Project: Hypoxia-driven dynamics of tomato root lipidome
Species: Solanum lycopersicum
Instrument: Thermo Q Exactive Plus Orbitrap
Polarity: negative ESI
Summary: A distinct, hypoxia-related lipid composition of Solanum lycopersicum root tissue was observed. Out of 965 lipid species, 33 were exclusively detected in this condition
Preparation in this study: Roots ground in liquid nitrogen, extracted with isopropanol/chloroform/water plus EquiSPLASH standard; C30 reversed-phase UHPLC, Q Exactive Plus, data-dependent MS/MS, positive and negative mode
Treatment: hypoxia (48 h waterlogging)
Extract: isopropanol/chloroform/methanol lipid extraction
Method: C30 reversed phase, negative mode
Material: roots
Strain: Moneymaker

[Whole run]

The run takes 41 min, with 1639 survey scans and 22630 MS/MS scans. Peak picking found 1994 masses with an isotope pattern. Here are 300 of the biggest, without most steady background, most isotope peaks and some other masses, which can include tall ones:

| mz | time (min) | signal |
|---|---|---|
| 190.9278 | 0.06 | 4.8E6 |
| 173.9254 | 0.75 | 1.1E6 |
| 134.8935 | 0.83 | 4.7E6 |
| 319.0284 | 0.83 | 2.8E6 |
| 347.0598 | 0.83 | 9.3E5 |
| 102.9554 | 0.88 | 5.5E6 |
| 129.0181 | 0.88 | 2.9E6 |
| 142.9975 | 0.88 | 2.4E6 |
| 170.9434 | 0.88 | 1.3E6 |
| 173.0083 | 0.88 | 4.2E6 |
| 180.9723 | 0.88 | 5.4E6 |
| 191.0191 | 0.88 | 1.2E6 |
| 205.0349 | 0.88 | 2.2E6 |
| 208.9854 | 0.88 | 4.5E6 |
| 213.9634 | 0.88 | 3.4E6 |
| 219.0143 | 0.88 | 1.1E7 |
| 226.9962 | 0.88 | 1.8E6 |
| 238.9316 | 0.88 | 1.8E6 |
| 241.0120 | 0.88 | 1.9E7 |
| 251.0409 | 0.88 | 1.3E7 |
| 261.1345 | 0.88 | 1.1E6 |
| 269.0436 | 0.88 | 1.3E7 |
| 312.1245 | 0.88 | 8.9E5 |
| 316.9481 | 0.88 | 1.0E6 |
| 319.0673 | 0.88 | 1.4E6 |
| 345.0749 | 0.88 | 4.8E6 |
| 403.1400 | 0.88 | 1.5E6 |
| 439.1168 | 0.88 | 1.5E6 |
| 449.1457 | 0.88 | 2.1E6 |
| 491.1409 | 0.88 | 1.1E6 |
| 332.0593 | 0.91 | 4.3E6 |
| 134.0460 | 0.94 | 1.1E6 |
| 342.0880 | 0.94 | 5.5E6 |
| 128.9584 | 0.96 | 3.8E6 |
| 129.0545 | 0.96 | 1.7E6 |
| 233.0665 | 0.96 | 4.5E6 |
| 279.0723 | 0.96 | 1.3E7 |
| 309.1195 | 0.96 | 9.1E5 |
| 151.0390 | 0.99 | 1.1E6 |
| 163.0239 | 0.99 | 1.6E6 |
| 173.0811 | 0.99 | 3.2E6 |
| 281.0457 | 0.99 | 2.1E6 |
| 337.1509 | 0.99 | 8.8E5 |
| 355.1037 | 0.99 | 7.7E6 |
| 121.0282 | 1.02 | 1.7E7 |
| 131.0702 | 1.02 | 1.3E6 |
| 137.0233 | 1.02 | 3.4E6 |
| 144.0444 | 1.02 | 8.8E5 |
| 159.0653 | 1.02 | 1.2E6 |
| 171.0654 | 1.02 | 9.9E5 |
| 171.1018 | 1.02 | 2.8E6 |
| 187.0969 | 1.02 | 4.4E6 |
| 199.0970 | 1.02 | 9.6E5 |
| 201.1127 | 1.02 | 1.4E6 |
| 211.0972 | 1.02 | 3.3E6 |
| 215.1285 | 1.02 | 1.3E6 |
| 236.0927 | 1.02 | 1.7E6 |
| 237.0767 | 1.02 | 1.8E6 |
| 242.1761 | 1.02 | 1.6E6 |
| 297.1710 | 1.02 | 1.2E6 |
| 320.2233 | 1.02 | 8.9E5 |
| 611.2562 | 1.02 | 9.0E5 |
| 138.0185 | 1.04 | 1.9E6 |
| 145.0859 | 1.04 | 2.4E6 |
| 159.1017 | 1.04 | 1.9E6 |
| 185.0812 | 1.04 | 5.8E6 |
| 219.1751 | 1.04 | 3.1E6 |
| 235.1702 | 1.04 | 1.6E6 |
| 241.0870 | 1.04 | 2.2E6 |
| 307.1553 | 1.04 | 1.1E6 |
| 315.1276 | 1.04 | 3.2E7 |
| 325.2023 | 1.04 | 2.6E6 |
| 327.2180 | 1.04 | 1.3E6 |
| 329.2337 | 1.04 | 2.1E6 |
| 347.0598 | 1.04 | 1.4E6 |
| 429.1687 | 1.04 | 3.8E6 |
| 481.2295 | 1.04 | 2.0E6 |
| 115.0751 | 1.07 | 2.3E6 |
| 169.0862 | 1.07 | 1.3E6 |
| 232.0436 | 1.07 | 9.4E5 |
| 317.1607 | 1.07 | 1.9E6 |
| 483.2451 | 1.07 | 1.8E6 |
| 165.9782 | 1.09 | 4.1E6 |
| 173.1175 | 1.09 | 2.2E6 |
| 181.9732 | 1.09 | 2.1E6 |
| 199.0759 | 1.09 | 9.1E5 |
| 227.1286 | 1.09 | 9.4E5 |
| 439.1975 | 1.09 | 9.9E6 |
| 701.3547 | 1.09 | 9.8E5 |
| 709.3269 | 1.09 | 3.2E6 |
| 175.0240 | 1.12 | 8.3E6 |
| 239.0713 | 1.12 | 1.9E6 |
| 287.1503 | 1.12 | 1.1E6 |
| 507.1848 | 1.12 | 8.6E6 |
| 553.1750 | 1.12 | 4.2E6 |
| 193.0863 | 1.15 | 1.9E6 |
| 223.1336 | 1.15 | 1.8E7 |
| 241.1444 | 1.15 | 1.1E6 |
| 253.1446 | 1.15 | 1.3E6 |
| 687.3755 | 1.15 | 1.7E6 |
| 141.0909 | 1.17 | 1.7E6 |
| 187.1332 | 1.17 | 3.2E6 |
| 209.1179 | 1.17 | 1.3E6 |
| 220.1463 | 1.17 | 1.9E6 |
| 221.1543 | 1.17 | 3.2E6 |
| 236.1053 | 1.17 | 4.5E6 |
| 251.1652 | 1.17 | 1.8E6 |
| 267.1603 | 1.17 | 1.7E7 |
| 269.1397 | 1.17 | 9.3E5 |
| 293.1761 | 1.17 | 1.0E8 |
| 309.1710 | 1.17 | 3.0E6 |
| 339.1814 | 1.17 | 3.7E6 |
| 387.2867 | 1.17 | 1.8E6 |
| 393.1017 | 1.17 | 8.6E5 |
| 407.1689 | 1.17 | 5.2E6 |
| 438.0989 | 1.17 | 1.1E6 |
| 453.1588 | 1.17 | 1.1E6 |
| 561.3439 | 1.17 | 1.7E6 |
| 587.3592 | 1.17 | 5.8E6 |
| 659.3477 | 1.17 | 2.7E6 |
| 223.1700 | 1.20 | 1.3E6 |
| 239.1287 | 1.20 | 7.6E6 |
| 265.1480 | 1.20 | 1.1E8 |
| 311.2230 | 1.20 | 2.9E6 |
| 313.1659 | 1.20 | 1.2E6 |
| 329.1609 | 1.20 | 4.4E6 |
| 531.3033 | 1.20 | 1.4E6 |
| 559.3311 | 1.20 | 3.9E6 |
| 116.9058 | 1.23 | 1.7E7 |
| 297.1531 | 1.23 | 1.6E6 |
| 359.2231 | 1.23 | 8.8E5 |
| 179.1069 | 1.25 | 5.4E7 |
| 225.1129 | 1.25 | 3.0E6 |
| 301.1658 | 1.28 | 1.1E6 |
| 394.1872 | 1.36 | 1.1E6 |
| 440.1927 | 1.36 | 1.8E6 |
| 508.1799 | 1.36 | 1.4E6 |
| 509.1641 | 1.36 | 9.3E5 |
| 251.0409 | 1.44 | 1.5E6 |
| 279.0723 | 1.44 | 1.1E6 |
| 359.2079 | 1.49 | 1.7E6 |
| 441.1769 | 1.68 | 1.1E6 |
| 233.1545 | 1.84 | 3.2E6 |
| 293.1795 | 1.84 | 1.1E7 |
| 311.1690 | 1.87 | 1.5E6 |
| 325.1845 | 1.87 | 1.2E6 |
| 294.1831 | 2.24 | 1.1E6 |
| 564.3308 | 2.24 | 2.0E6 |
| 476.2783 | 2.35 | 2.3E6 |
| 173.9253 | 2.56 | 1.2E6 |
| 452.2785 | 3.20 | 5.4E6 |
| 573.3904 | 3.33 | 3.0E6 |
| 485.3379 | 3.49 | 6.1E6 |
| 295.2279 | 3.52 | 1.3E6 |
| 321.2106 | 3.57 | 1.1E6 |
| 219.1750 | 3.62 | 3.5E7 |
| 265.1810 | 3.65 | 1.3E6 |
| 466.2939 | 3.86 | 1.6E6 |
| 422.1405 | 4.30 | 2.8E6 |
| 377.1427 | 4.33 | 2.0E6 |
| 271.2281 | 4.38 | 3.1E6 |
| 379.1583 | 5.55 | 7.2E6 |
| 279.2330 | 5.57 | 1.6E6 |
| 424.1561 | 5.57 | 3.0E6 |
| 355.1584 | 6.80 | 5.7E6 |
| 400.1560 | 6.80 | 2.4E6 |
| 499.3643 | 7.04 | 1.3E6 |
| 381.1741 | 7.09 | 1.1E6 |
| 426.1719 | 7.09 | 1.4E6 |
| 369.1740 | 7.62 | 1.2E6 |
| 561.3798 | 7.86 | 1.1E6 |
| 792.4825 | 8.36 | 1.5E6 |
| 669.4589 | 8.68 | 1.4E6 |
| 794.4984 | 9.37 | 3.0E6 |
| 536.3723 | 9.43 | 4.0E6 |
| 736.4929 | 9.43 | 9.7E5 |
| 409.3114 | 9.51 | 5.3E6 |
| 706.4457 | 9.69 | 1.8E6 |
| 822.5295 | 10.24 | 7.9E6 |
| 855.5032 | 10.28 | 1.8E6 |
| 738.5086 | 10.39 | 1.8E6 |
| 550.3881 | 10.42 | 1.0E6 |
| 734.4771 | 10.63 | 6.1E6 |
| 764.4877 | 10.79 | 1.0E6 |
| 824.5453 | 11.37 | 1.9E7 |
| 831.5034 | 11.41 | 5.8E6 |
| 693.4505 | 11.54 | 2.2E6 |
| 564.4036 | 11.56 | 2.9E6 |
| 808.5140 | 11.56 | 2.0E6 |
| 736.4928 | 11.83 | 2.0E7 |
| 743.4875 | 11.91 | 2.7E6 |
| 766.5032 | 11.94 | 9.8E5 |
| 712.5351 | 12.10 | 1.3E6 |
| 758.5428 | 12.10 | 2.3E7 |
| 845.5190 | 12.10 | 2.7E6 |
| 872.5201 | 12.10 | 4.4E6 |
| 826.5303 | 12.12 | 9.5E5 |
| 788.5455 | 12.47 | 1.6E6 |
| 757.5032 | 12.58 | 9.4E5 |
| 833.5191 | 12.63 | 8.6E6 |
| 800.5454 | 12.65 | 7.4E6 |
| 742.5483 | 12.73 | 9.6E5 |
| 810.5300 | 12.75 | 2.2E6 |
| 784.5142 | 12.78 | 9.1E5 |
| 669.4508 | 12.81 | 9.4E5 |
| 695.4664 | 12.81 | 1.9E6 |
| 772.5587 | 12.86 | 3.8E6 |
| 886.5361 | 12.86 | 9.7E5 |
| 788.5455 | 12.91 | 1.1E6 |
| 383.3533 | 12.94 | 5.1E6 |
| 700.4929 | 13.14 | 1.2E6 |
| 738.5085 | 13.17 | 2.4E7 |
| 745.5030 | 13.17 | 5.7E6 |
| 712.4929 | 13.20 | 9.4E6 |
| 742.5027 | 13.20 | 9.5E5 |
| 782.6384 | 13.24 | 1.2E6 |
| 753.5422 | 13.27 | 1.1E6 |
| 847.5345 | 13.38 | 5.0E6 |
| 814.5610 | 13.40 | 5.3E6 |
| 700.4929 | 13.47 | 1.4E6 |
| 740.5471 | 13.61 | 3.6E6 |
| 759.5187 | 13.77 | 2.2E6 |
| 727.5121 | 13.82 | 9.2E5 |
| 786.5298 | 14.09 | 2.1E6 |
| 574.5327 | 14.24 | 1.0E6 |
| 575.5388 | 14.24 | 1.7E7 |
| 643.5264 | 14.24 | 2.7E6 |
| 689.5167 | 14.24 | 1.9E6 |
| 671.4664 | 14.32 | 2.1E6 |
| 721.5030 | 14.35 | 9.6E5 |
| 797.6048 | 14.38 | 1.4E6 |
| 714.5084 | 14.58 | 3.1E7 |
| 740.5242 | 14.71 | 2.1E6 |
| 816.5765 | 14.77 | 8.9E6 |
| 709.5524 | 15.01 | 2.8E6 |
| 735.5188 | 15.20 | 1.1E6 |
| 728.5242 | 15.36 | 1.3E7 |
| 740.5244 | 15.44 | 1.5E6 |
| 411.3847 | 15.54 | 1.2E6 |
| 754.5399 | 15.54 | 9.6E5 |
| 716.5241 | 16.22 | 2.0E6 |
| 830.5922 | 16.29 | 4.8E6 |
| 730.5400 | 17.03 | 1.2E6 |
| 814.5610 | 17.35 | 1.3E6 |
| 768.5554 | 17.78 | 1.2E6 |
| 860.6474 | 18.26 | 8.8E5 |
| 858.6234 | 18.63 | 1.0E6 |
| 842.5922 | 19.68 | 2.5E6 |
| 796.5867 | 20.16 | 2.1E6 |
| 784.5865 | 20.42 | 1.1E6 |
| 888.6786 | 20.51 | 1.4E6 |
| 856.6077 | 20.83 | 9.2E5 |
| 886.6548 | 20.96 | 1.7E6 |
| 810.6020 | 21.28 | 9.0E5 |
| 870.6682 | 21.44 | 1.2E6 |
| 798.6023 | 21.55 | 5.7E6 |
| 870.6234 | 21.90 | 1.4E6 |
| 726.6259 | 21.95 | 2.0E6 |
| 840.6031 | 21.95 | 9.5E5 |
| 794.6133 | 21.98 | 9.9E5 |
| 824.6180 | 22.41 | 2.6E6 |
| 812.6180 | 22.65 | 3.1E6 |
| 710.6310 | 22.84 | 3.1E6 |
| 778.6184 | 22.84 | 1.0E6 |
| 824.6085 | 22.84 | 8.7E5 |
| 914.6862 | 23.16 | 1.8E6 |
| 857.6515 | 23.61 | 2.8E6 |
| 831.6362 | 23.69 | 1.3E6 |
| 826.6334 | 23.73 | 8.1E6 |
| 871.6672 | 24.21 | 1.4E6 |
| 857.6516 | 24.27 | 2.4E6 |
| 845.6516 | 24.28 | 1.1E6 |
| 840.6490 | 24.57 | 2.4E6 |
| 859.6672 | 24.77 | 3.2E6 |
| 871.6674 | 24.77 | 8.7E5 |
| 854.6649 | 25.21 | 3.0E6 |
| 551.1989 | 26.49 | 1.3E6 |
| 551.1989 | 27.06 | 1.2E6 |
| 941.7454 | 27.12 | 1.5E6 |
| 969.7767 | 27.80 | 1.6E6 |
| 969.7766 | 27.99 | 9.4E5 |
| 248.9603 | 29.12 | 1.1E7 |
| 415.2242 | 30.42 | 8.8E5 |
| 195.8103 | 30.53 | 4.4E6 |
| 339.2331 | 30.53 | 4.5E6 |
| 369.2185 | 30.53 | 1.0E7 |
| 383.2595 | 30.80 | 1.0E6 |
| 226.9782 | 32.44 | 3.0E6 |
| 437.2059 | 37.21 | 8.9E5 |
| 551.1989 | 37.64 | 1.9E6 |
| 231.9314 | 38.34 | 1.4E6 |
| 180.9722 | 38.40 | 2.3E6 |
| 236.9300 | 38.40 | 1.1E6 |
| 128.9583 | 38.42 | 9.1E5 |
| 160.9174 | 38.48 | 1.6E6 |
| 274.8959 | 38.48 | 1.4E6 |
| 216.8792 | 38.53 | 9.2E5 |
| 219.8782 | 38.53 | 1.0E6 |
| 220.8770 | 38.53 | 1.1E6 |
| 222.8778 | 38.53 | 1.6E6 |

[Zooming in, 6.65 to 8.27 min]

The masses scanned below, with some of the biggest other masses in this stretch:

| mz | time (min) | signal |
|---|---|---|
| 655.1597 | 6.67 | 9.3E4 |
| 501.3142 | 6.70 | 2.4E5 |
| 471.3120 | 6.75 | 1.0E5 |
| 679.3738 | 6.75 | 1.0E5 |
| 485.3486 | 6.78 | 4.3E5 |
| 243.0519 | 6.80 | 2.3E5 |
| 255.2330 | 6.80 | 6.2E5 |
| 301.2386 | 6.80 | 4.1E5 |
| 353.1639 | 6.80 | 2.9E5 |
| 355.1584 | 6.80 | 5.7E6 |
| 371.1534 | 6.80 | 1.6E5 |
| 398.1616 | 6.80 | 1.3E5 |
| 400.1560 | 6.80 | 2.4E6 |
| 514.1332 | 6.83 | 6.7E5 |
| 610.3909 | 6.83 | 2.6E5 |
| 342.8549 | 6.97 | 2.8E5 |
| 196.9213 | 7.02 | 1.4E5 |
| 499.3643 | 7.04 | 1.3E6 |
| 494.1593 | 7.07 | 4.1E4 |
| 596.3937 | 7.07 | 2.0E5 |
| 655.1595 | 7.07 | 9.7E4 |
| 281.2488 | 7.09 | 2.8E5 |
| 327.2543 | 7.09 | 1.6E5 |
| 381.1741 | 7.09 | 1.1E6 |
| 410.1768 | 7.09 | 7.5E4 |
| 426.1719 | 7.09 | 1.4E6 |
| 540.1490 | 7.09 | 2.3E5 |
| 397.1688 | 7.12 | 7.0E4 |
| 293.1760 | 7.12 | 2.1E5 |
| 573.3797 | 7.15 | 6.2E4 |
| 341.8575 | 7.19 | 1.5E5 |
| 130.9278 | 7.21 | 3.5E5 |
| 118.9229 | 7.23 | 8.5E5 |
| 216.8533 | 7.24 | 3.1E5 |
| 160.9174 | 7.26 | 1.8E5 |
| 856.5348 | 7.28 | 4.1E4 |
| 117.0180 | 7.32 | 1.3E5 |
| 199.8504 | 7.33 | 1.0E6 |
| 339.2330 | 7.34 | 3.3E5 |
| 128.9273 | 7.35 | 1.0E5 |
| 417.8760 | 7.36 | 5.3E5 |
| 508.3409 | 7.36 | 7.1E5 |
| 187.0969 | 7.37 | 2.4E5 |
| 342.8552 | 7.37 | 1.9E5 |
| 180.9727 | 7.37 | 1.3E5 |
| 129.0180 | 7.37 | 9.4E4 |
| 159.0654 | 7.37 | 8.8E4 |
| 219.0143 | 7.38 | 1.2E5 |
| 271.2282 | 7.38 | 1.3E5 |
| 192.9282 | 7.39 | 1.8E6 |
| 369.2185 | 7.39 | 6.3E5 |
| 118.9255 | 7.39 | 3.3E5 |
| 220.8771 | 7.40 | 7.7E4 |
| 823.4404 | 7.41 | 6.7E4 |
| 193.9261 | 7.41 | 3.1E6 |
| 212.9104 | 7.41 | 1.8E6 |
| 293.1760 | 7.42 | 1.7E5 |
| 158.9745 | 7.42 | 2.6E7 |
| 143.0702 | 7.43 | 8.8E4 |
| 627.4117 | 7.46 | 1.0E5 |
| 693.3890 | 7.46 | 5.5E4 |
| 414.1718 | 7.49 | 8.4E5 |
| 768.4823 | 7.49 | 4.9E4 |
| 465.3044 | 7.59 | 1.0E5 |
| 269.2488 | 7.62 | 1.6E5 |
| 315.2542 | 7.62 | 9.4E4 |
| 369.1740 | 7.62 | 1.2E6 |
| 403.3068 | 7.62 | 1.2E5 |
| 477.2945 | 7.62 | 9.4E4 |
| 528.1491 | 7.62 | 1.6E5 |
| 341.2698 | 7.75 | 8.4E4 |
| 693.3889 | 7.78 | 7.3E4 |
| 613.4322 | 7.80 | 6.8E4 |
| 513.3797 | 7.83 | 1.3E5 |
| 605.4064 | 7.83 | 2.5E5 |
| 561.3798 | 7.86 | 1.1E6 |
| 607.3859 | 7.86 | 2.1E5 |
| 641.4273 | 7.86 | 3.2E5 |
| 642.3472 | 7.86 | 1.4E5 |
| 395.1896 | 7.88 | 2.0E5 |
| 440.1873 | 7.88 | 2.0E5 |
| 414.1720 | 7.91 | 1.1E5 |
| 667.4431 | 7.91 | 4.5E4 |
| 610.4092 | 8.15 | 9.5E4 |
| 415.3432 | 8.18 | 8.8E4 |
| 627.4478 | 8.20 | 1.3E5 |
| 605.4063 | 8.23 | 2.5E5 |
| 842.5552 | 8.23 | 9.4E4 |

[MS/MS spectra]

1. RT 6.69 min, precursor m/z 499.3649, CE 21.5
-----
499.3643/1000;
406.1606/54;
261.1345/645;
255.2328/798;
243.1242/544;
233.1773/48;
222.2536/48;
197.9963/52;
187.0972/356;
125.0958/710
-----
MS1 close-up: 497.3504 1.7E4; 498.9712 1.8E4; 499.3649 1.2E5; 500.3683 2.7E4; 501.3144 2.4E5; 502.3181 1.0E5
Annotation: The ion is C28H51O7-. Class: Glycerolipids.
Peaks:
- 499.3643 precursor
- 261.1345 C12H21O6-
- 255.2328 C16H31O2-
- 243.1242 C12H19O5-
- 187.0972 C9H15O4-

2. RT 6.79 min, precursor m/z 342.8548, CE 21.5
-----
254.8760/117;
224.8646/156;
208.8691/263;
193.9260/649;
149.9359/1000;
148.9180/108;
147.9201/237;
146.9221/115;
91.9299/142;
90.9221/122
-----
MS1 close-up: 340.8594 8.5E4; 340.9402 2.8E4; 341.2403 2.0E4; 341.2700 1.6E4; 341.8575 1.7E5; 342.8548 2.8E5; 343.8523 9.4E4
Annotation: Likely inorganic or metal-containing ion.

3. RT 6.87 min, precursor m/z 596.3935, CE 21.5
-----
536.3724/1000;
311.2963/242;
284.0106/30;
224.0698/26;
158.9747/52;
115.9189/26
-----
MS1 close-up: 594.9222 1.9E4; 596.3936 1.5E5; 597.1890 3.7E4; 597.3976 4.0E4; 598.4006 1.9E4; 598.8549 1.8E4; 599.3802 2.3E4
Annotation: LPC 20:0, C28H58NO7P, [M+HCOO]-; lysophosphatidylcholine by its class-specific fragments.
Peaks:
- 536.3724 C27H55NO7P-
- 311.2963 C20H39O2-

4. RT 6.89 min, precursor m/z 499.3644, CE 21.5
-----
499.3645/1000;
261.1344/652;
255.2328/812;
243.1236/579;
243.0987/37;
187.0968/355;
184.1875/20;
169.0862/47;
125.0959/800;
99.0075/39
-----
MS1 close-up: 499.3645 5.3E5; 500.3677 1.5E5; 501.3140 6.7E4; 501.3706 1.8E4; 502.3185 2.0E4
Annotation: The ion is C28H51O7-.
Peaks:
- 499.3645 precursor
- 261.1344 C12H21O6-
- 255.2328 C16H31O2-
- 243.1236 C12H19O5-
- 187.0968 C9H15O4-
- 169.0862 C9H13O3-

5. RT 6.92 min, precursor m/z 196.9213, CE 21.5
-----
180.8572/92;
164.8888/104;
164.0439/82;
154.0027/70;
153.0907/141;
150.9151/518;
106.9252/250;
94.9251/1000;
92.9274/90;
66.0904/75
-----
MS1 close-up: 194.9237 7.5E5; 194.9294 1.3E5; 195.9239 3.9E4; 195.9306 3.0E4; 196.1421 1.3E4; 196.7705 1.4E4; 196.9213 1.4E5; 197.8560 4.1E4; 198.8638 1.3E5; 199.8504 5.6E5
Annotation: Likely inorganic or metal-containing ion.

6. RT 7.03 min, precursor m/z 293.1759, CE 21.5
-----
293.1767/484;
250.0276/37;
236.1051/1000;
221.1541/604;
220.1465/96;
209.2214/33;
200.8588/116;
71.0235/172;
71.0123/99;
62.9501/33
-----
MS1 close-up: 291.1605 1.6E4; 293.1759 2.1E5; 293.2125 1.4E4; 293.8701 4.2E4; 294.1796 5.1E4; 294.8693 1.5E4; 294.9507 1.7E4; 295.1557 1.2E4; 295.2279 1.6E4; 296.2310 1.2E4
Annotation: C17H25O4-; most likely C17H26O4 as [M-H]-. No structure assigned.
Peaks:
- 293.1767 precursor
- 236.1051 C13H16O4-•
- 221.1541 C14H21O2-
Candidates for C17H26O4 [M-H]-, with the chance of each:
- CC(C)(C)C1=CC(O)(CCC(=O)O)C=C(C(C)(C)C)C1=O, p=36%
- CCOC(=O)C1=CC(O)(C(C)(C)C)C(=O)C(C(C)(C)C)=C1, p=4%
- (3,5-ditert-butyl-4-hydroxyphenyl) 3-hydroxypropanoate, CC(C)(C)c1cc(OC(=O)CCO)cc(C(C)(C)C)c1O, p=4%
- not listed, p=56%

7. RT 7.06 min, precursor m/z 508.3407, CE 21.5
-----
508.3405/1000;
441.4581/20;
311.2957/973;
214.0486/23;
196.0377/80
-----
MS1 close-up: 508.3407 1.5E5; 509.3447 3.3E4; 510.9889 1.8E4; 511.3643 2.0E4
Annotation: Lipid: LPE 20:0 (C25H52NO7P, [M-H]-).
Peaks:
- 508.3405 precursor
- 311.2957 C20H39O2-
- 196.0377 C5H11NO5P-

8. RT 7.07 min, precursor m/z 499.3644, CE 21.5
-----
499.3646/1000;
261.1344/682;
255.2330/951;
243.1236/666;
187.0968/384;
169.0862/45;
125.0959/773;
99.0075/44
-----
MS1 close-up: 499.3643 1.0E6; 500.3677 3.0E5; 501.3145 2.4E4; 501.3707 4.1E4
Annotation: The ion is C28H51O7-. Class: Glycerolipids.
Peaks:
- 499.3646 precursor
- 261.1344 C12H21O6-
- 255.2330 C16H31O2-
- 243.1236 C12H19O5-
- 187.0968 C9H15O4-
- 169.0862 C9H13O3-

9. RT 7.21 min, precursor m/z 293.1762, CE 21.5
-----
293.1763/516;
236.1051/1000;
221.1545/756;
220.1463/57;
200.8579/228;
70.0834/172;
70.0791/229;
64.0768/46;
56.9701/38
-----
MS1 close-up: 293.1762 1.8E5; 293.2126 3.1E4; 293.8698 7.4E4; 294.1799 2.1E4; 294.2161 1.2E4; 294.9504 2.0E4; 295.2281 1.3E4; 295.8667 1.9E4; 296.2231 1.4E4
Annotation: The ion is C17H25O4-.
Peaks:
- 293.1763 precursor
- 236.1051 C13H16O4-•
- 221.1545 C14H21O2-

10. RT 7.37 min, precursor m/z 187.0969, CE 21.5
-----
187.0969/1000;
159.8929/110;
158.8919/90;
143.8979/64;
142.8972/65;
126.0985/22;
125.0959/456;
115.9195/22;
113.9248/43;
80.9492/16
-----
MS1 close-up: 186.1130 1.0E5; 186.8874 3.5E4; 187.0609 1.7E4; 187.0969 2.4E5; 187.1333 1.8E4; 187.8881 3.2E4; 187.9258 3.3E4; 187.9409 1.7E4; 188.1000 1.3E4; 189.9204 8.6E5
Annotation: Likely inorganic or metal-containing ion. A better scan would help confirm this.

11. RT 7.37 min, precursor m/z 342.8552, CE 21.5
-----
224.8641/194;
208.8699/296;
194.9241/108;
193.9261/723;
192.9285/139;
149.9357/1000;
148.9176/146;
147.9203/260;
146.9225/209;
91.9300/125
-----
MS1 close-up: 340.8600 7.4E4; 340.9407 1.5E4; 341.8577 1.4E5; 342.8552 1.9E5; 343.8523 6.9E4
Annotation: Likely inorganic or metal-containing ion.

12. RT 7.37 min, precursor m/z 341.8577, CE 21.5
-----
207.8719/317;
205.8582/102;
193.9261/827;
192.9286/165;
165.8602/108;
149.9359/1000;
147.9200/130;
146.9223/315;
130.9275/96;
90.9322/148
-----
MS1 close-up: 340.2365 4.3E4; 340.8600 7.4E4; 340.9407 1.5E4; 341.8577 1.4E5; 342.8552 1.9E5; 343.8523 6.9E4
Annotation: Likely inorganic or metal-containing ion.

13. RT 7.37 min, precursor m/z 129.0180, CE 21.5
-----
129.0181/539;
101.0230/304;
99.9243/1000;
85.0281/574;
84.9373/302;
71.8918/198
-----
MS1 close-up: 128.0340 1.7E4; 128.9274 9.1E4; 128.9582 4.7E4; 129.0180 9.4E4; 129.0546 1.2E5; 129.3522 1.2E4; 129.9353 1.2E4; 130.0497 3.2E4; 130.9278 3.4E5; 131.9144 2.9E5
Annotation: Likely inorganic or metal-containing ion. The spectrum may be mixed.

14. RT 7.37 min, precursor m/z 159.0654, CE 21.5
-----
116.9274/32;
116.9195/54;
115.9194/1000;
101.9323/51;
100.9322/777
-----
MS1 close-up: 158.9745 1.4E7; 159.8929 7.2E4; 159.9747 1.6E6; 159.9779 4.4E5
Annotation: Likely inorganic or metal-containing ion. The spectrum may be mixed.

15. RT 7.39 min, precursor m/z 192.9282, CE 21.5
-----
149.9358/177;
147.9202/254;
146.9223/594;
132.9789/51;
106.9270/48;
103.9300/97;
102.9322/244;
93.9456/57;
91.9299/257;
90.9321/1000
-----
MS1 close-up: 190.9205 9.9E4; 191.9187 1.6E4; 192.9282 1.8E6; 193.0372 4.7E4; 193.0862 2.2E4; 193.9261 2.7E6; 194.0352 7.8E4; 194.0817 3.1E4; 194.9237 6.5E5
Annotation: Likely inorganic or metal-containing ion.

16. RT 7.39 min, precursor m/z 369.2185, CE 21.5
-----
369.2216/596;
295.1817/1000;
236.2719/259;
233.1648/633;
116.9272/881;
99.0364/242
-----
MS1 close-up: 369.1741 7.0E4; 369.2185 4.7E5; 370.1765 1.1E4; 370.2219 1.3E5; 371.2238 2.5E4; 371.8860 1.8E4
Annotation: Ion formula probably C22H29N2O3-. A better scan would help confirm this.

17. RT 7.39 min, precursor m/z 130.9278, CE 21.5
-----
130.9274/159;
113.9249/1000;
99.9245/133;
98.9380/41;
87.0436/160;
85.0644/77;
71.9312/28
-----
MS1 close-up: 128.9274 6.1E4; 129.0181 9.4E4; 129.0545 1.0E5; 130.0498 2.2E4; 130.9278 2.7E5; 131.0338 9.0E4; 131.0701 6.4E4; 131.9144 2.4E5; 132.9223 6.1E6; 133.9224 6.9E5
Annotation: Likely inorganic or metal-containing ion.

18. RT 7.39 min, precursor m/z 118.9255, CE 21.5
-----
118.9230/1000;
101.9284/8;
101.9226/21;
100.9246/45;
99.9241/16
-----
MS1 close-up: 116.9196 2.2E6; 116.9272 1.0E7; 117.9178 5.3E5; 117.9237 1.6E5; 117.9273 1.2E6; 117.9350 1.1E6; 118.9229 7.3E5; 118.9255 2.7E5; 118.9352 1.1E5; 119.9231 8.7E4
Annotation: Likely inorganic or metal-containing ion.

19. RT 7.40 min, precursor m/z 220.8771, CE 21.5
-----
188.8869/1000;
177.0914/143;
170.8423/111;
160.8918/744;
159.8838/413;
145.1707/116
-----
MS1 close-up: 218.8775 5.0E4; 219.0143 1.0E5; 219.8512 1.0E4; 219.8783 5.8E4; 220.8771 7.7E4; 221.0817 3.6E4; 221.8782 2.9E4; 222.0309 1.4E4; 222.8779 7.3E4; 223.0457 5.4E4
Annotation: Likely inorganic or metal-containing ion.

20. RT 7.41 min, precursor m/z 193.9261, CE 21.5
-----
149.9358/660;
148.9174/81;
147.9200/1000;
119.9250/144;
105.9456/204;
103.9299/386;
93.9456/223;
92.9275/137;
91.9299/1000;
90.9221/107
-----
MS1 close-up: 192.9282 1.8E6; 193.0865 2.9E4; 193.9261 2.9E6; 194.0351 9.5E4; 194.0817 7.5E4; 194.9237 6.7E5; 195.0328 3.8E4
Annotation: Likely inorganic or metal-containing ion.

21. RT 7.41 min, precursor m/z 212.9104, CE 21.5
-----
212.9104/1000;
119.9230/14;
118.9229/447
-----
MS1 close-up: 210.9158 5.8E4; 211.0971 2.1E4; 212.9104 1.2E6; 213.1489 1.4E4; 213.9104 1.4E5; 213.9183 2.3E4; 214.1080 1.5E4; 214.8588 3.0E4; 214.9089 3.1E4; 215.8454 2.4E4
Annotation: Likely inorganic or metal-containing ion.

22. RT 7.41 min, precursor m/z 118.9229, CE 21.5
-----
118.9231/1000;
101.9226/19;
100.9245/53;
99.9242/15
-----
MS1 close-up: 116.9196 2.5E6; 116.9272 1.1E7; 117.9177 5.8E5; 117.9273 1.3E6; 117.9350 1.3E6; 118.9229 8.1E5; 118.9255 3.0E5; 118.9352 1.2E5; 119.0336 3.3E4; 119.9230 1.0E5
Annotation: Likely inorganic or metal-containing ion.

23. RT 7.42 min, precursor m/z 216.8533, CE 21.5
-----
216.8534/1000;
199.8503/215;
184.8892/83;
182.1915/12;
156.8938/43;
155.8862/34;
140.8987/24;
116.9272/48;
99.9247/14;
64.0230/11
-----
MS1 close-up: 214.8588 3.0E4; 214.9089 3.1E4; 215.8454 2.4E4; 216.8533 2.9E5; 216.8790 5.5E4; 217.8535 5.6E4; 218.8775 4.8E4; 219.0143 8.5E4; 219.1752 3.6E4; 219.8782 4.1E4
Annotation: Likely inorganic or metal-containing ion.

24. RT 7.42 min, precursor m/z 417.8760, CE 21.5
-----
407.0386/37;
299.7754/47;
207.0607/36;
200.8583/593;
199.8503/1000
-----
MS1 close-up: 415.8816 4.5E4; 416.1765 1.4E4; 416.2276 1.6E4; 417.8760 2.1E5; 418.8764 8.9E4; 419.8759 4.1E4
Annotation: Likely inorganic or metal-containing ion.

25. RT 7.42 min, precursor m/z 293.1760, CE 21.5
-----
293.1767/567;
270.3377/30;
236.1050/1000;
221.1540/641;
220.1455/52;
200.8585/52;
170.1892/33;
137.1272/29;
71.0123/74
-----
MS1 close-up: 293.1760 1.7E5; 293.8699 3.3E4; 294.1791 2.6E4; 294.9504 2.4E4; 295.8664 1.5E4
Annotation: C17H25O4-; most likely C17H26O4 as [M-H]-. No structure assigned.
Peaks:
- 293.1767 precursor
- 236.1050 C13H16O4-•
- 221.1540 C14H21O2-
Candidates for C17H26O4 [M-H]-, with the chance of each:
- CC(C)(C)C1=CC(O)(CCC(=O)O)C=C(C(C)(C)C)C1=O, p=37%
- CCOC(=O)C1=CC(O)(C(C)(C)C)C(=O)C(C(C)(C)C)=C1, p=4%
- (3,5-ditert-butyl-4-hydroxyphenyl) 3-hydroxypropanoate, CC(C)(C)c1cc(OC(=O)CCO)cc(C(C)(C)C)c1O, p=4%
- not listed, p=55%

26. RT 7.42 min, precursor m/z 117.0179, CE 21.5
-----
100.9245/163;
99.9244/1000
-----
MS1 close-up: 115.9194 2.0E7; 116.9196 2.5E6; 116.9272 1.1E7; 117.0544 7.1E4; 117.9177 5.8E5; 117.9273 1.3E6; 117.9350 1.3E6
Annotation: Likely inorganic or metal-containing ion. A better scan would help confirm this. The spectrum may be mixed.

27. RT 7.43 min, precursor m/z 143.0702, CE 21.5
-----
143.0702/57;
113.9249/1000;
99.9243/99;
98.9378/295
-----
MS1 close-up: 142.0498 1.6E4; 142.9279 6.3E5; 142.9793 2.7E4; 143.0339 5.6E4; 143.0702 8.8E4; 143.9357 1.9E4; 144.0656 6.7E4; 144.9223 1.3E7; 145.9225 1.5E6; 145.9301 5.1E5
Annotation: Likely inorganic or metal-containing ion. The spectrum may be mixed.

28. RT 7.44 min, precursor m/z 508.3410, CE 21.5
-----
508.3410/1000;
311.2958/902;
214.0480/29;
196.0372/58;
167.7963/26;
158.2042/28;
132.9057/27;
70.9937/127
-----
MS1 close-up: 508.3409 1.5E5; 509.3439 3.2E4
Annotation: LPE 20:0, C25H52NO7P, [M-H]-; lysophosphatidylethanolamine by its class-specific fragments. The spectrum gives chain length, not branching or attachment site.
Peaks:
- 508.3410 precursor
- 311.2958 C20H39O2-
- 196.0372 C5H11NO5P-

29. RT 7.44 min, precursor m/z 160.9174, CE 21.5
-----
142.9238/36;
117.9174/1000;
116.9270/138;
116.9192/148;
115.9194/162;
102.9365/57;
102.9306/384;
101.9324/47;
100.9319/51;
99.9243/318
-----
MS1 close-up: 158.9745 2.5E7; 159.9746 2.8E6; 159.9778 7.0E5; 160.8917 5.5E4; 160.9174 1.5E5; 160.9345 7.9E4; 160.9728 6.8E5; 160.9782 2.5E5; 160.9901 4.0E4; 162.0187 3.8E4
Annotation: Likely inorganic or metal-containing ion. The spectrum may be mixed.

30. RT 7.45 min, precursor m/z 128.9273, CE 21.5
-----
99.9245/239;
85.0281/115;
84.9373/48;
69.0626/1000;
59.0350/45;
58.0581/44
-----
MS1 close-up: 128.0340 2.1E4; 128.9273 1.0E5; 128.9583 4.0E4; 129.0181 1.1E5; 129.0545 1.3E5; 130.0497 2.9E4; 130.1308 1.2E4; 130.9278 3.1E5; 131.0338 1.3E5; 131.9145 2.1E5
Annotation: Likely inorganic or metal-containing ion. A better scan would help confirm this. The spectrum may be mixed.

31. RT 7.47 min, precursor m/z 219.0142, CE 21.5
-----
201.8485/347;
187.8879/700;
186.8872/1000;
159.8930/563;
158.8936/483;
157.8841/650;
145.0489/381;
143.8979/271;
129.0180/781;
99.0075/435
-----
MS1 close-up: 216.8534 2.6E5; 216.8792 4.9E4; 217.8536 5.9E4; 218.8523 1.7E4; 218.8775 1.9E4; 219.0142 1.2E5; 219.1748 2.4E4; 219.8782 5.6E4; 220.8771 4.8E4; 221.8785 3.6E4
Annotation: Likely inorganic or metal-containing ion.

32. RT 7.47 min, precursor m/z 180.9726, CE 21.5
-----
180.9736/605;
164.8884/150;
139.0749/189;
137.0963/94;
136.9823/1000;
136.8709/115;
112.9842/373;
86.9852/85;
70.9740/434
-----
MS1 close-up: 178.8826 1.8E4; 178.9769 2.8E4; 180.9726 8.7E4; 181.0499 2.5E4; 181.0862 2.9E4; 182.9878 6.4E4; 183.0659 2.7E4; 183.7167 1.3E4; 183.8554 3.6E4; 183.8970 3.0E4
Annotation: Likely inorganic or metal-containing ion.

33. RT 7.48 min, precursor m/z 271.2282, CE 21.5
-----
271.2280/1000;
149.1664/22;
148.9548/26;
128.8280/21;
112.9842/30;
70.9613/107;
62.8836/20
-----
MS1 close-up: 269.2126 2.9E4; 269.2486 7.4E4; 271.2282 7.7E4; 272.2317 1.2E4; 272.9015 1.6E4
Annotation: Ion formula probably C16H31O3-.

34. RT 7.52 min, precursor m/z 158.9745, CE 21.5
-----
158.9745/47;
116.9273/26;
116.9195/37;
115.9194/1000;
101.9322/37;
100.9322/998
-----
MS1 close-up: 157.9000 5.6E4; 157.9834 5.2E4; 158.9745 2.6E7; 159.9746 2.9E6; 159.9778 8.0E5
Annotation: Likely inorganic or metal-containing ion.

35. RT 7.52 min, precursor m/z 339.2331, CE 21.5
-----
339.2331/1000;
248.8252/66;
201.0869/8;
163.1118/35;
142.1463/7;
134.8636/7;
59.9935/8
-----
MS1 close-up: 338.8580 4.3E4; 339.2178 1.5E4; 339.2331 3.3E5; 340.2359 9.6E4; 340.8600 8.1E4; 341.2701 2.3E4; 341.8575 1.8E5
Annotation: The ion is C23H31O2-. A better scan would help confirm this.

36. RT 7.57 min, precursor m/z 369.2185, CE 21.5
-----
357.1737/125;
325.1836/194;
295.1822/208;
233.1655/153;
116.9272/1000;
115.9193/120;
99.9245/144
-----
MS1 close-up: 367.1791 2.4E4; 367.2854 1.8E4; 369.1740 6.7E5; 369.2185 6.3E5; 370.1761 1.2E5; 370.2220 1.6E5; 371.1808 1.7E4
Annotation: Ion formula probably C22H29N2O3-. A better scan would help confirm this. The spectrum may be mixed.

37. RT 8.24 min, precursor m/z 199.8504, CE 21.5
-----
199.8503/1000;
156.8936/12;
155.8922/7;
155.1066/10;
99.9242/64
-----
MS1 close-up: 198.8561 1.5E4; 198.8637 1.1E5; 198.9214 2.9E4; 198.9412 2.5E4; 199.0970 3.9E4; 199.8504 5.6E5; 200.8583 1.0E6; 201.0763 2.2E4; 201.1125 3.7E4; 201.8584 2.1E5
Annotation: Likely inorganic or metal-containing ion.

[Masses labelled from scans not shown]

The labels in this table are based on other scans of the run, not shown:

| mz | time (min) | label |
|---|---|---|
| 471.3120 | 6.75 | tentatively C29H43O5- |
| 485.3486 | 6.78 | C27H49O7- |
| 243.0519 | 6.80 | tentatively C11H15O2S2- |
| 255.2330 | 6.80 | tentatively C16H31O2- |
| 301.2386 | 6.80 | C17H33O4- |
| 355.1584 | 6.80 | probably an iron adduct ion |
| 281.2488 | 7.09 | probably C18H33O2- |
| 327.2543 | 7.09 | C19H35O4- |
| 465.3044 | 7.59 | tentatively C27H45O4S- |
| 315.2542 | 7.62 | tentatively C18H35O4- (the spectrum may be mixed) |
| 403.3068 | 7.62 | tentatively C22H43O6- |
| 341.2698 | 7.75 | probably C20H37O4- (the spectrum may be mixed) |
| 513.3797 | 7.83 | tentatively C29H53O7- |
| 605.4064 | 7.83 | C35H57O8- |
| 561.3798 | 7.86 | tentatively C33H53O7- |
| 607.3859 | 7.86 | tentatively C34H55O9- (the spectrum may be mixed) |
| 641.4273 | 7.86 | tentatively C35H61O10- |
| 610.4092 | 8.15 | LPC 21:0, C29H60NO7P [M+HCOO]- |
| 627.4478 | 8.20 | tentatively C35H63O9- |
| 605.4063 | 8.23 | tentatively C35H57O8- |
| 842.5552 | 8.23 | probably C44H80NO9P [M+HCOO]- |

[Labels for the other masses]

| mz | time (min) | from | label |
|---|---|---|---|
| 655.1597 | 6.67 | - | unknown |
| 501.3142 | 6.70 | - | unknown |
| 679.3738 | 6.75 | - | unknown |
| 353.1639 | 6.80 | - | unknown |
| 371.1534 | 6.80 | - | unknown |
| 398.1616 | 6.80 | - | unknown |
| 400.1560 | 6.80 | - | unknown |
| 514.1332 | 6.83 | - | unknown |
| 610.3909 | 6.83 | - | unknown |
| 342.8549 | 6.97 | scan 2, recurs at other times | probably an inorganic or metal-containing ion (perhaps background, or a peak's tail) |
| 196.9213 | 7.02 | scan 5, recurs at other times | probably an inorganic or metal-containing ion (perhaps background, or a peak's tail) |
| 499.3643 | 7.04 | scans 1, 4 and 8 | C28H51O7- |
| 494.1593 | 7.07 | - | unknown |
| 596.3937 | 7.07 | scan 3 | LPC 20:0, C28H58NO7P [M+HCOO]- |
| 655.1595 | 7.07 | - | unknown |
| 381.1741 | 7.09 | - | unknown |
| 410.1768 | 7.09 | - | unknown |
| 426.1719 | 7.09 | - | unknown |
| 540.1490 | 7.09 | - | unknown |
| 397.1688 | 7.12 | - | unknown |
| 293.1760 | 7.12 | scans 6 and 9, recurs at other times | probably C17H26O4 [M-H]- (perhaps background, or a peak's tail) |
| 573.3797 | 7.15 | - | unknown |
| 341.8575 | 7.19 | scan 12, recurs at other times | probably an inorganic or metal-containing ion (perhaps background, or a peak's tail) |
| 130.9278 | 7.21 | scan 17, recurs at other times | probably an inorganic or metal-containing ion (perhaps background, or a peak's tail) |
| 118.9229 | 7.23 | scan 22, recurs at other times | probably an inorganic or metal-containing ion (perhaps background, or a peak's tail) |
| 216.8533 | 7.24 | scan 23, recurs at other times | probably an inorganic or metal-containing ion (perhaps background, or a peak's tail) |
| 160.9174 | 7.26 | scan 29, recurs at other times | probably an inorganic or metal-containing ion (perhaps background, or a peak's tail) |
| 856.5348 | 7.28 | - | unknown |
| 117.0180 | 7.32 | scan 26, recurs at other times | probably an inorganic or metal-containing ion (perhaps background, or a peak's tail) |
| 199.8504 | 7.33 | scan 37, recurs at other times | probably an inorganic or metal-containing ion (perhaps background, or a peak's tail) |
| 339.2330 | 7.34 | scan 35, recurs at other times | probably C23H31O2- (perhaps background, or a peak's tail) |
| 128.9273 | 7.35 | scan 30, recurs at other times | probably an inorganic or metal-containing ion (perhaps background, or a peak's tail) |
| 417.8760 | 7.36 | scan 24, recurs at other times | probably an inorganic or metal-containing ion (perhaps background, or a peak's tail) |
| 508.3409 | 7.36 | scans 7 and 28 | LPE 20:0, C25H52NO7P [M-H]- |
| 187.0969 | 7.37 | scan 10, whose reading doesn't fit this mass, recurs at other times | unknown (perhaps background, or a peak's tail) |
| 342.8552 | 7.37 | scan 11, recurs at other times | probably an inorganic or metal-containing ion (perhaps background, or a peak's tail) |
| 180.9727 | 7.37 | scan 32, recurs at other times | probably an inorganic or metal-containing ion (perhaps background, or a peak's tail) |
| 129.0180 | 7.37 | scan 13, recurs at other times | probably an inorganic or metal-containing ion (perhaps background, or a peak's tail) |
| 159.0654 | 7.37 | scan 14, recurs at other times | probably an inorganic or metal-containing ion (perhaps background, or a peak's tail) |
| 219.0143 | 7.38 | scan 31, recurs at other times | probably an inorganic or metal-containing ion (perhaps background, or a peak's tail) |
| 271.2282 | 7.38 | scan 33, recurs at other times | tentatively C16H31O3- (perhaps background, or a peak's tail) |
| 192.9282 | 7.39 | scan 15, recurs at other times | probably an inorganic or metal-containing ion (perhaps background, or a peak's tail) |
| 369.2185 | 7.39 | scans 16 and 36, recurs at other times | tentatively C22H29N2O3- (perhaps background, or a peak's tail) |
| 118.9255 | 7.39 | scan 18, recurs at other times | probably an inorganic or metal-containing ion (perhaps background, or a peak's tail) |
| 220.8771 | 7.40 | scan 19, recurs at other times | probably an inorganic or metal-containing ion (perhaps background, or a peak's tail) |
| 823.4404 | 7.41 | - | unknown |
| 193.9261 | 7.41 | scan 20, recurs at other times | probably an inorganic or metal-containing ion (perhaps background, or a peak's tail) |
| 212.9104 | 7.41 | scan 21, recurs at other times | probably an inorganic or metal-containing ion (perhaps background, or a peak's tail) |
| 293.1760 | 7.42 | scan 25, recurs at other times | probably C17H26O4 [M-H]- (perhaps background, or a peak's tail) |
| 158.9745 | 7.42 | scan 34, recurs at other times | probably an inorganic or metal-containing ion (perhaps background, or a peak's tail) |
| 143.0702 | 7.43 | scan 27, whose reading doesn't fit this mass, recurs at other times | unknown (perhaps background, or a peak's tail) |
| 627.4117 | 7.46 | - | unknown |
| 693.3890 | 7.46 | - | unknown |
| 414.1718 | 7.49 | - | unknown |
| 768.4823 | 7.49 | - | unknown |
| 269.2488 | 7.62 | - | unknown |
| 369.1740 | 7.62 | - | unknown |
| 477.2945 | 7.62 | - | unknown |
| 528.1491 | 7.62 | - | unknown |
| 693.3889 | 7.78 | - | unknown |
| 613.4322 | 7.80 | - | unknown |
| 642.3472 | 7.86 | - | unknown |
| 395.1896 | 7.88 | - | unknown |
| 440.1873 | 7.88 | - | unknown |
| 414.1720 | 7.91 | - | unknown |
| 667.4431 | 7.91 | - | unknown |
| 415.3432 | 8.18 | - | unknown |